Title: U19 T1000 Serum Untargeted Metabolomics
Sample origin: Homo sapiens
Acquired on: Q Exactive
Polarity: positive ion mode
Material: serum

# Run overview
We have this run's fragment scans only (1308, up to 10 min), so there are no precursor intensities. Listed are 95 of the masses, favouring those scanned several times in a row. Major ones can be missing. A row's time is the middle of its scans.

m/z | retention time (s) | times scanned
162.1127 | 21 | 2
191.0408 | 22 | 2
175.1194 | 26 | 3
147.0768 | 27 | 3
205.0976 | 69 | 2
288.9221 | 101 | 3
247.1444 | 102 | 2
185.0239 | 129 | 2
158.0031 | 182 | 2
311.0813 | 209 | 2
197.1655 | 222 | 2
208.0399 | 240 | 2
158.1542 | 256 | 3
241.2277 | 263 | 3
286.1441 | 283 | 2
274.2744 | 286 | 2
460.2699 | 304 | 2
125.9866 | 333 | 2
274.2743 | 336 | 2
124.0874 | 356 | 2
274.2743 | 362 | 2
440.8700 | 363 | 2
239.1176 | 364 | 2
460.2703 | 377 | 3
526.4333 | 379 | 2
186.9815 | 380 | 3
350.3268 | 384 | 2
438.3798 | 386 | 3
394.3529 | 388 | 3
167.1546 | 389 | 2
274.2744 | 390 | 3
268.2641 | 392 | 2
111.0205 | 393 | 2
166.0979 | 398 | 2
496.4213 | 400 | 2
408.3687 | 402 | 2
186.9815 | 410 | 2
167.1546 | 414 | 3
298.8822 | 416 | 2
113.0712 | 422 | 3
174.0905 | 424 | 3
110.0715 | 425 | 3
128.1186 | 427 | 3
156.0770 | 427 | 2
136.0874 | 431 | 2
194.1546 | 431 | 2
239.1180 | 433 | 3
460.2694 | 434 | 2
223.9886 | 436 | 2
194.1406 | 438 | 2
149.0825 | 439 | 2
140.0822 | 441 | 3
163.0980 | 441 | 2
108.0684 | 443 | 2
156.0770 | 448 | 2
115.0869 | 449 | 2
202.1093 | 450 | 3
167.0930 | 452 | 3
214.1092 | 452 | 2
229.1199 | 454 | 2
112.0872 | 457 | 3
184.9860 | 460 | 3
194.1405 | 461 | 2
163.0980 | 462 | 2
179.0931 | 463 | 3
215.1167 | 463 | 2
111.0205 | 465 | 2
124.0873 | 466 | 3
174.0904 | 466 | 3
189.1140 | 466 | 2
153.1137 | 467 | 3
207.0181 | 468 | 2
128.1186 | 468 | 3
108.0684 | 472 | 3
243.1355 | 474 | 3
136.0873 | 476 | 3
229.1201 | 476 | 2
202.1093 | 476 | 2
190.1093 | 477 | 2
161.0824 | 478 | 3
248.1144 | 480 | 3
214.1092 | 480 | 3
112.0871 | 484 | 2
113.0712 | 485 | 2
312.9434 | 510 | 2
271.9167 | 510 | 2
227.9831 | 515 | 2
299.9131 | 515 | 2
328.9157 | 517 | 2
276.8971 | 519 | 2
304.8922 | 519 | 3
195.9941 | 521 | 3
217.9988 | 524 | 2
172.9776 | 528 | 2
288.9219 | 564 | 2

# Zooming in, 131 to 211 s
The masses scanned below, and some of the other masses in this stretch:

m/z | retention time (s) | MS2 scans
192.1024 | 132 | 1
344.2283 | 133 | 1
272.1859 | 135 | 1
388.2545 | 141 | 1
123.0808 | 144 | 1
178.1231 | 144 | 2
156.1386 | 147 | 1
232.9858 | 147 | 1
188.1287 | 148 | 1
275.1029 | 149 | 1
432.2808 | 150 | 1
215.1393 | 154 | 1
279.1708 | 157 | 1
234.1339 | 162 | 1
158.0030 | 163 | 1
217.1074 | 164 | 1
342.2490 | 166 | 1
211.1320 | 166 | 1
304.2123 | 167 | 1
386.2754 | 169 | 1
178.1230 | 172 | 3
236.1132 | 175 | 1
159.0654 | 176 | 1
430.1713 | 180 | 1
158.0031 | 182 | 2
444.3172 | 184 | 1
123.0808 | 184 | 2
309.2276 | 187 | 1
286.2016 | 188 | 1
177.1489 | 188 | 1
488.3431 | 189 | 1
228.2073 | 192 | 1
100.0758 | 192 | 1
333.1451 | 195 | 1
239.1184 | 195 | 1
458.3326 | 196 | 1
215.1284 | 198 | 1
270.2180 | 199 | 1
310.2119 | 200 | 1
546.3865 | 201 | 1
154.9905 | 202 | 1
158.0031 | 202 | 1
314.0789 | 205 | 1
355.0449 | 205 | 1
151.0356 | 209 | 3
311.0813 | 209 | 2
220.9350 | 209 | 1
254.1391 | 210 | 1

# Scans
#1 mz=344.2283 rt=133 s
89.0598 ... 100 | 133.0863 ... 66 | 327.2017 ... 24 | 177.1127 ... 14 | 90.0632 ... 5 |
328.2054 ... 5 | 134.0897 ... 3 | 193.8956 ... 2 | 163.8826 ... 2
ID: [M+NH4]+ of C14H30O8: heptaethylene glycol, OCCOCCOCCOCCOCCOCCOCCO. Class: Organooxygen compounds.
Chance of each structure for C14H30O8 [M+NH4]+:
  heptaethylene glycol, OCCOCCOCCOCCOCCOCCOCCO: 0.95
  not listed: 0.05
Peak formulas, by exact mass:
  89.0598 C4H9O2+ (*CCOCCO)
  133.0863 C6H13O3+ (*CCOCCOCCO)
  177.1127 C8H17O4+ (*CCOCCOCCOCCO)
  327.2017 C14H31O8+

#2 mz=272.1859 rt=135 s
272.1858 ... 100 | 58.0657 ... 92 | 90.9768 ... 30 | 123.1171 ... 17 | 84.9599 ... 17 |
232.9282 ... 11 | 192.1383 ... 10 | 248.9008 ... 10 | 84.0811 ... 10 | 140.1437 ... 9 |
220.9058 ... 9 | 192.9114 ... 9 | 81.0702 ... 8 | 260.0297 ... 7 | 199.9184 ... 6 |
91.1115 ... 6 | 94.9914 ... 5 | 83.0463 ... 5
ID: Likely formula C14H25NO4 ([M+H]+, ion C14H26NO4+).
Chance of each structure for C14H25NO4 [M+H]+:
  CC1(C)CC(OC(=O)CCCC(=O)O)CC(C)(C)N1: 0.35
  COC(=O)CCC(=O)OC1CC(C)(C)NC(C)(C)C1: 0.26
  CC(CC(=O)OC1CC(C)(C)NC(C)(C)C1)C(=O)O: 0.05
  not listed: 0.34
Peak formulas, by exact mass:
  58.0657 C3H8N+
  81.0702 C6H9+
  84.0811 C5H10N+
  123.1171 C9H15+
  140.1437 C9H18N+
  192.1383 C12H18NO+
  272.1858 precursor

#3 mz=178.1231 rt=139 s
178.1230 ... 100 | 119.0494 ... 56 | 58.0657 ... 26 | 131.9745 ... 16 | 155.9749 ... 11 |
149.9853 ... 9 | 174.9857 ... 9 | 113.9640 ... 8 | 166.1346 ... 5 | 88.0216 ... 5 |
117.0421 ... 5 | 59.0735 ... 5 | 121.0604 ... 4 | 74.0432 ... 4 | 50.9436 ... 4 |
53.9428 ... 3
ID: Ion formula C11H16NO+; adduct and structure open.
Peak formulas, by exact mass:
  58.0657 C3H8N+
  119.0494 C8H7O+
  178.1230 precursor

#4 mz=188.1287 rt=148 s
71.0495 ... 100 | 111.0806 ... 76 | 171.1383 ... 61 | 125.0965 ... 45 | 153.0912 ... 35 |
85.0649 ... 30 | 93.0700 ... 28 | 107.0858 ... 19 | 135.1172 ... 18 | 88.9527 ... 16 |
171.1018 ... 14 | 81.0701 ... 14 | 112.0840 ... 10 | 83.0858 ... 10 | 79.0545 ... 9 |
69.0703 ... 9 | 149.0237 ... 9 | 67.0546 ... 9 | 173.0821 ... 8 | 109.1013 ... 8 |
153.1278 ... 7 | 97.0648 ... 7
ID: Ion formula C9H18NO3+; adduct and structure open.
Peak formulas, by exact mass:
  67.0546 C5H7+
  69.0703 C5H9+
  71.0495 C4H7O+
  79.0545 C6H7+
  81.0701 C6H9+
  83.0858 C6H11+
  85.0649 C5H9O+
  93.0700 C7H9+
  97.0648 C6H9O+
  107.0858 C8H11+
  109.1013 C8H13+
  111.0806 C7H11O+
  125.0965 C8H13O+
  153.0912 C9H13O2+
  171.1018 C9H15O3+

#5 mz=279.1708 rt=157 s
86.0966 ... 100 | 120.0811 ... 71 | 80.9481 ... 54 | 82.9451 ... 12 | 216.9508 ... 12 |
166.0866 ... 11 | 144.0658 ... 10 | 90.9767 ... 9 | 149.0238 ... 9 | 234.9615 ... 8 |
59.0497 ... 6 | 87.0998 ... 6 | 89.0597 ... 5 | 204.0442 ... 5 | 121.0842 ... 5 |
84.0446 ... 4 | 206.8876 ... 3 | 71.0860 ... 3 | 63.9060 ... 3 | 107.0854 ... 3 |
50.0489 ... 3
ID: Likely formula C15H22N2O3 ([M+H]+, ion C15H23N2O3+). Class: Carboxylic acids and derivatives.
Chance of each structure for C15H22N2O3 [M+H]+:
  H-Leu-Phe-OH, CC(C)CC(N)C(=O)NC(Cc1ccccc1)C(=O)O: 0.20
  H-Ile-Phe, CCC(C)C(N)C(=O)NC(Cc1ccccc1)C(=O)O: 0.12
  not listed: 0.68
Peak formulas, by exact mass:
  59.0497 C3H7O+
  86.0966 C5H12N+
  120.0811 C8H10N+
  144.0658 C6H10NO3+
  149.0238 C8H5O3+
  166.0866 C9H12NO2+

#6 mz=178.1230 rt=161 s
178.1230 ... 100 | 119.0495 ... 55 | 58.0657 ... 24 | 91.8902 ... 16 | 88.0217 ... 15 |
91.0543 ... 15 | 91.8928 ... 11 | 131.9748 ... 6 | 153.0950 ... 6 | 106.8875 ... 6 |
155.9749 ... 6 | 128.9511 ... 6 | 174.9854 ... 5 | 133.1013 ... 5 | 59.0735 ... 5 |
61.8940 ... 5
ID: Ion formula C11H16NO+; adduct and structure open.
Chance of each structure for C11H16NO [M]+:
  (2-formylphenyl)methyl-trimethylazanium, C[N+](C)(C)Cc1ccccc1C=O: 0.19
  [(E)-2-(4-hydroxyphenyl)ethenyl]-trimethylazanium, C[N+](C)(C)C=Cc1ccc(O)cc1: 0.09
  (3-formylphenyl)methyl-trimethylazanium, C[N+](C)(C)Cc1cccc(C=O)c1: 0.05
  trimethyl(phenacyl)azanium, C[N+](C)(C)CC(=O)c1ccccc1: 0.04
  not listed: 0.63
Peak formulas, by exact mass:
  58.0657 C3H8N+
  91.0543 C7H7+
  119.0495 C8H7O+
  133.1013 C10H13+
  178.1230 precursor

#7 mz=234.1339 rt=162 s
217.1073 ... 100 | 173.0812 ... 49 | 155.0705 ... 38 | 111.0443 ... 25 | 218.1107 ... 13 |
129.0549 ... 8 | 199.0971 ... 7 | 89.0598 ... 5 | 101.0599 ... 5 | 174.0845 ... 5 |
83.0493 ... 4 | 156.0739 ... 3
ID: Ion formula C10H20NO5+; adduct and structure open.
Peak formulas, by exact mass:
  89.0598 C4H9O2+
  101.0599 C5H9O2+
  111.0443 C6H7O2+
  129.0549 C6H9O3+
  155.0705 C8H11O3+
  173.0812 C8H13O4+
  199.0971 C10H15O4+
  217.1073 C10H17O5+

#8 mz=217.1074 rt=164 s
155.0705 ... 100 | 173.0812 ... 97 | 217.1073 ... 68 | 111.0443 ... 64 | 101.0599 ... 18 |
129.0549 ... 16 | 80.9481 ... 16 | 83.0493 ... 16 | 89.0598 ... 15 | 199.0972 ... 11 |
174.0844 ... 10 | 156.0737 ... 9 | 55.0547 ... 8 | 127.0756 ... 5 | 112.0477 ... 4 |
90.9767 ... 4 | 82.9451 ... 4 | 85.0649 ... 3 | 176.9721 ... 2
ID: Ion formula C10H17O5+; adduct and structure open.
Peak formulas, by exact mass:
  55.0547 C4H7+
  83.0493 C5H7O+
  89.0598 C4H9O2+
  101.0599 C5H9O2+
  111.0443 C6H7O2+
  127.0756 C7H11O2+
  129.0549 C6H9O3+
  155.0705 C8H11O3+
  173.0812 C8H13O4+
  199.0972 C10H15O4+
  217.1073 precursor

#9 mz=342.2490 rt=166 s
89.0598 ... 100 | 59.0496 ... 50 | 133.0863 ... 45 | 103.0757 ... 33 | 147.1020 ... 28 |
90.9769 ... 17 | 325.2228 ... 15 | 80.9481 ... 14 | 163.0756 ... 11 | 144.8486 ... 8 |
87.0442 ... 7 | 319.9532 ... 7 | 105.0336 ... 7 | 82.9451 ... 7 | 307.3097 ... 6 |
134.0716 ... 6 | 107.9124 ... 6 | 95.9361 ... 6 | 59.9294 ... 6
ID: Likely formula C15H32O7 ([M+NH4]+, ion C15H36NO7+).
Chance of each structure for C15H32O7 [M+NH4]+:
  CCOCCOCCOCCOCCOCCOCCOC: 0.11
  COCCOCCCOCCOCCOCCOCCOC (in silico): 0.08
  OCCCOCCCOCCCOCCOCCOCCO (in silico): 0.03
  not listed: 0.78
Peak formulas, by exact mass:
  59.0496 C3H7O+
  87.0442 C4H7O2+
  89.0598 C4H9O2+
  103.0757 C5H11O2+
  105.0336 C7H5O+
  133.0863 C6H13O3+
  147.1020 C7H15O3+
  163.0756 C10H11O2+
  325.2228 C15H33O7+

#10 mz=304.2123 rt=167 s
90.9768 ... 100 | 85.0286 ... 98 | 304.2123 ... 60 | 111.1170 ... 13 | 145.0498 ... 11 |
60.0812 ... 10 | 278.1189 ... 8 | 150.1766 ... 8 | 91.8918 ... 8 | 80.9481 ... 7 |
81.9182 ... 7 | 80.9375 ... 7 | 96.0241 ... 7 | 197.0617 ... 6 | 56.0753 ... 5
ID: Fragments are those of a acylcarnitine. Mass fits CAR 8:0;O, C15H29NO5, as [M+H]+.
Peak formulas, by exact mass:
  60.0812 C3H10N+
  85.0286 C4H5O2+
  111.1170 C8H15+
  145.0498 C6H9O4+
  304.2123 precursor

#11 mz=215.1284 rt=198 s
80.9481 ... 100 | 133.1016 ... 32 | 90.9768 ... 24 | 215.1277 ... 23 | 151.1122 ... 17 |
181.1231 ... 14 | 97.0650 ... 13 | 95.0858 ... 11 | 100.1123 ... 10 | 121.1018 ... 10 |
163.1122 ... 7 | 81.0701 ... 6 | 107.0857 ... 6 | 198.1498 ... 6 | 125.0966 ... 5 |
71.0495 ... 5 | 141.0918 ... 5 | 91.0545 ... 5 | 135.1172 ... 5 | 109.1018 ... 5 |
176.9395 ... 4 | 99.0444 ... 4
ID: Best ion formula, uncertain: C11H19O4+. Much of the strong signal is not assigned to this ion.

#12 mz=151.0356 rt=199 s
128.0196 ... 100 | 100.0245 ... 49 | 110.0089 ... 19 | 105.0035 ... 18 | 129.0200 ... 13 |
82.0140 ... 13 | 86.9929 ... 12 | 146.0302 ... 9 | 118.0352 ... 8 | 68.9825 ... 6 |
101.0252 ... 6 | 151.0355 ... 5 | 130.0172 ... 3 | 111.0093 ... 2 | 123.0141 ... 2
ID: Reads as magnesium adduct ion (MgC5H7N2O2+).

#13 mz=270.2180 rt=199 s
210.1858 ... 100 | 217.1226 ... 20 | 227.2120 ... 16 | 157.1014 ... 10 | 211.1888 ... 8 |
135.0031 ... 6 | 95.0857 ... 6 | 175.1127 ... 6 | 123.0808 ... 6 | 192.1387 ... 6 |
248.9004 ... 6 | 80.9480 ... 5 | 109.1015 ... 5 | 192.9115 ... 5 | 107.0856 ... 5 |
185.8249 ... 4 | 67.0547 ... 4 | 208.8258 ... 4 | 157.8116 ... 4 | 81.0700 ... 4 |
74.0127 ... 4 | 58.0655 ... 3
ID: Likely formula C14H27N3O2 ([M+H]+, ion C14H28N3O2+). A better scan would help confirm this.
Peak formulas, by exact mass:
  67.0547 C5H7+
  95.0857 C7H11+
  107.0856 C8H11+
  109.1015 C8H13+
  123.0808 C8H11O+
  192.1387 C12H18NO+
  210.1858 C13H24NO+
  227.2120 C13H27N2O+

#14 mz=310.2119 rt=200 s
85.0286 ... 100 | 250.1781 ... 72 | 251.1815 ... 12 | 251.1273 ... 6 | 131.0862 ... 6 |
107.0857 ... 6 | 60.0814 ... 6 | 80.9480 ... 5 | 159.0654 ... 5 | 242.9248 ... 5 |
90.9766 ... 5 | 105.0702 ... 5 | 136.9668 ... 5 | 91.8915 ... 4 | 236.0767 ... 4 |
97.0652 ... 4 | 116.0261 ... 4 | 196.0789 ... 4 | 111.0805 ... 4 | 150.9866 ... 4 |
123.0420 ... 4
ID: Fragments with one fitting formula: 131.0862 C10H11+, 107.0857 C8H11+, 85.0286 C4H5O2+, 60.0814 C3H10N+.

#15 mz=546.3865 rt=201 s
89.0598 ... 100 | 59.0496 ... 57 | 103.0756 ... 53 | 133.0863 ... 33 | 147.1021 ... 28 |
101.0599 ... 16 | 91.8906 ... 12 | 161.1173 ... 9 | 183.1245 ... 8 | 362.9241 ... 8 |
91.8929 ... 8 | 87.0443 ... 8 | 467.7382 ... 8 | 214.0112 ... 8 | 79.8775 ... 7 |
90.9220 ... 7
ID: Best ion formula, uncertain: C25H56NO11+. Class: Organooxygen compounds.
Chance of each structure for C25H52O11 [M+NH4]+:
  CCCCOCCOCCOCCOCCOCCOCCOCCOCCOCCOCCOC: 0.24
  not listed: 0.76
Peak formulas, by exact mass:
  59.0496 C3H7O+
  87.0443 C4H7O2+
  89.0598 C4H9O2+
  101.0599 C5H9O2+
  103.0756 C5H11O2+
  133.0863 C6H13O3+
  147.1021 C7H15O3+
  161.1173 C8H17O3+

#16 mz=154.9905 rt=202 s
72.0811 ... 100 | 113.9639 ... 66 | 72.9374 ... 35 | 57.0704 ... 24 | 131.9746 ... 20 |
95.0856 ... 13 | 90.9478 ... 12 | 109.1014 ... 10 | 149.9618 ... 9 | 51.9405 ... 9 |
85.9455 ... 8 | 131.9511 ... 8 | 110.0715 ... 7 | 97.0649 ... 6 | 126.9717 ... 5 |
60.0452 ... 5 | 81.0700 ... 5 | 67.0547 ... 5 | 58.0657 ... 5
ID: Reads as iron adduct ion (FeC4H7N2O+).

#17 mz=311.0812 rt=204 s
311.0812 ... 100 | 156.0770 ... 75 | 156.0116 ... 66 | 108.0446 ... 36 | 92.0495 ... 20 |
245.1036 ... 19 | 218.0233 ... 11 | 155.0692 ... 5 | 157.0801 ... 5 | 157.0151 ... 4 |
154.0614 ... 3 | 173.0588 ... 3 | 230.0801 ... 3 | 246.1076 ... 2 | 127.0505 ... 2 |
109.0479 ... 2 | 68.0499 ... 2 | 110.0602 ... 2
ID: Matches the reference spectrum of Sulfadimethoxine. Formula C12H14N4O4S, ion [M+H]+, structure COc1cc(NS(=O)(=O)c2ccc(N)cc2)nc(OC)n1. Alternative with the same formula: Sulfadoxine (COc1ncnc(NS(=O)(=O)c2ccc(N)cc2)c1OC).
Peak formulas, by exact mass:
  92.0495 C6H6N+
  108.0446 C6H6NO+
  110.0602 C6H8NO+
  127.0505 C5H7N2O2+
  154.0614 C6H8N3O2+
  156.0116 C6H6NO2S+
  156.0770 C6H10N3O2+
  218.0233 C6H8N3O4S+
  245.1036 C12H13N4O2+
  311.0812 precursor

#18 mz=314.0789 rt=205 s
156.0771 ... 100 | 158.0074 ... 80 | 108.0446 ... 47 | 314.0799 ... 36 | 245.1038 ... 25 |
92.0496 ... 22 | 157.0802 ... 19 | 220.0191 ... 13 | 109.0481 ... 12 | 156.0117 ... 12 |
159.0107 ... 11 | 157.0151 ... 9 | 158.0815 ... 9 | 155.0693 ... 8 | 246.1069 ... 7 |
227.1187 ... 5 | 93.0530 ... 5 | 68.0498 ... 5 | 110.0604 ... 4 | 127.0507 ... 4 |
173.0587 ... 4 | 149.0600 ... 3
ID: Fragments with one fitting formula: 156.0771 C6H10N3O2+, 108.0446 C6H6NO+, 92.0496 C6H6N+.

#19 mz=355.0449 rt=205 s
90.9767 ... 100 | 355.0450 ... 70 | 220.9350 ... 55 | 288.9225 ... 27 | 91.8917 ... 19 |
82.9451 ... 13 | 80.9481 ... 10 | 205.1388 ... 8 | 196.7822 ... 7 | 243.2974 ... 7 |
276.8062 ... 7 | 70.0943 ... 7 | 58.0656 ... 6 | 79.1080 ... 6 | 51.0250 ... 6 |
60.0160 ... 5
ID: Comes out with scan 17, and together they fit one molecule, C12H14N4O4S, as [M+H]+ there and [M+2Na-H]+ here. From this scan alone: Reads as inorganic or metal-containing ion.

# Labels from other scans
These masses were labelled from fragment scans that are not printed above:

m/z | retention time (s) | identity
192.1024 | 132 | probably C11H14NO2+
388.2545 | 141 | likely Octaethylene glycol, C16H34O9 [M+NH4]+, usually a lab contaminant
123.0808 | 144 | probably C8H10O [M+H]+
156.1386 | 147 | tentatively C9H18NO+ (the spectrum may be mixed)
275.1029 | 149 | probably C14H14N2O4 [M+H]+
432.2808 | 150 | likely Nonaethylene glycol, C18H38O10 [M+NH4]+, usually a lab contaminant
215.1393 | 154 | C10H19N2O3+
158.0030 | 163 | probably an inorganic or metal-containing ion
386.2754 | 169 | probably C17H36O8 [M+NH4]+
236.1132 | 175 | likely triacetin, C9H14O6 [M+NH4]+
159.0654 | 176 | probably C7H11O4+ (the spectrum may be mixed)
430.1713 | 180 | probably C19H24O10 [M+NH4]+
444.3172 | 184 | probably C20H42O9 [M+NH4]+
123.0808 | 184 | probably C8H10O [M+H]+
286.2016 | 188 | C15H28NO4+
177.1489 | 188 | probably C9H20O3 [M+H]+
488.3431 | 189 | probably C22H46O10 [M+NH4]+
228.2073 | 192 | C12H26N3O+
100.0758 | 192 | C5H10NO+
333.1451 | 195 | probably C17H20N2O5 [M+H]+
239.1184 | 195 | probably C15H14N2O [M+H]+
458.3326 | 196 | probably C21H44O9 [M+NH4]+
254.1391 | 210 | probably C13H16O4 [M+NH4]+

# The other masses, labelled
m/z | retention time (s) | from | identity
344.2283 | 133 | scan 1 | heptaethylene glycol, C14H30O8 [M+NH4]+, usually a lab contaminant
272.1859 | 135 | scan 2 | probably C14H25NO4 [M+H]+
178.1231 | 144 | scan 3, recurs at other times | C11H16NO+ (perhaps background, or a peak's tail)
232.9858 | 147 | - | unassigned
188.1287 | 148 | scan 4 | C9H18NO3+
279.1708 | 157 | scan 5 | probably C15H22N2O3 [M+H]+
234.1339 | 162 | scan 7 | C10H20NO5+
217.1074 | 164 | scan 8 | C10H17O5+
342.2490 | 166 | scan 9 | probably C15H32O7 [M+NH4]+
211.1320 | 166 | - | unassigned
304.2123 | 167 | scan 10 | CAR 8:0;O, C15H29NO5 [M+H]+
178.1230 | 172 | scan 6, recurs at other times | C11H16NO+ (perhaps background, or a peak's tail)
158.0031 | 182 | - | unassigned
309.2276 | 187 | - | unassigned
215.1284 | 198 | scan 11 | tentatively C11H19O4+ (the spectrum may be mixed)
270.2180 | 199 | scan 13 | probably C14H27N3O2 [M+H]+
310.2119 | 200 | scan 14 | unassigned
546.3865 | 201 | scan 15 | tentatively C25H56NO11+
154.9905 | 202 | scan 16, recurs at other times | probably an iron adduct ion (perhaps background, or a peak's tail)
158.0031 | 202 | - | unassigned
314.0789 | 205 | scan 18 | unassigned
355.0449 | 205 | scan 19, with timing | probably [M+2Na-H]+ of the molecule that gives 311.0813 (putatively Sulfadimethoxine or an isomer), often an added standard
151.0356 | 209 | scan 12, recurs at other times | probably a magnesium adduct ion (perhaps background, or a peak's tail)
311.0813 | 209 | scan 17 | putatively Sulfadimethoxine or an isomer, C12H14N4O4S [M+H]+, often an added standard
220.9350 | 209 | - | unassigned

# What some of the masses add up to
- At 209 s, 2 masses probably come from one molecule, putatively Sulfadimethoxine or an isomer (C12H14N4O4S), often an added standard: 311.0813 [M+H]+ and 355.0449 [M+2Na-H]+.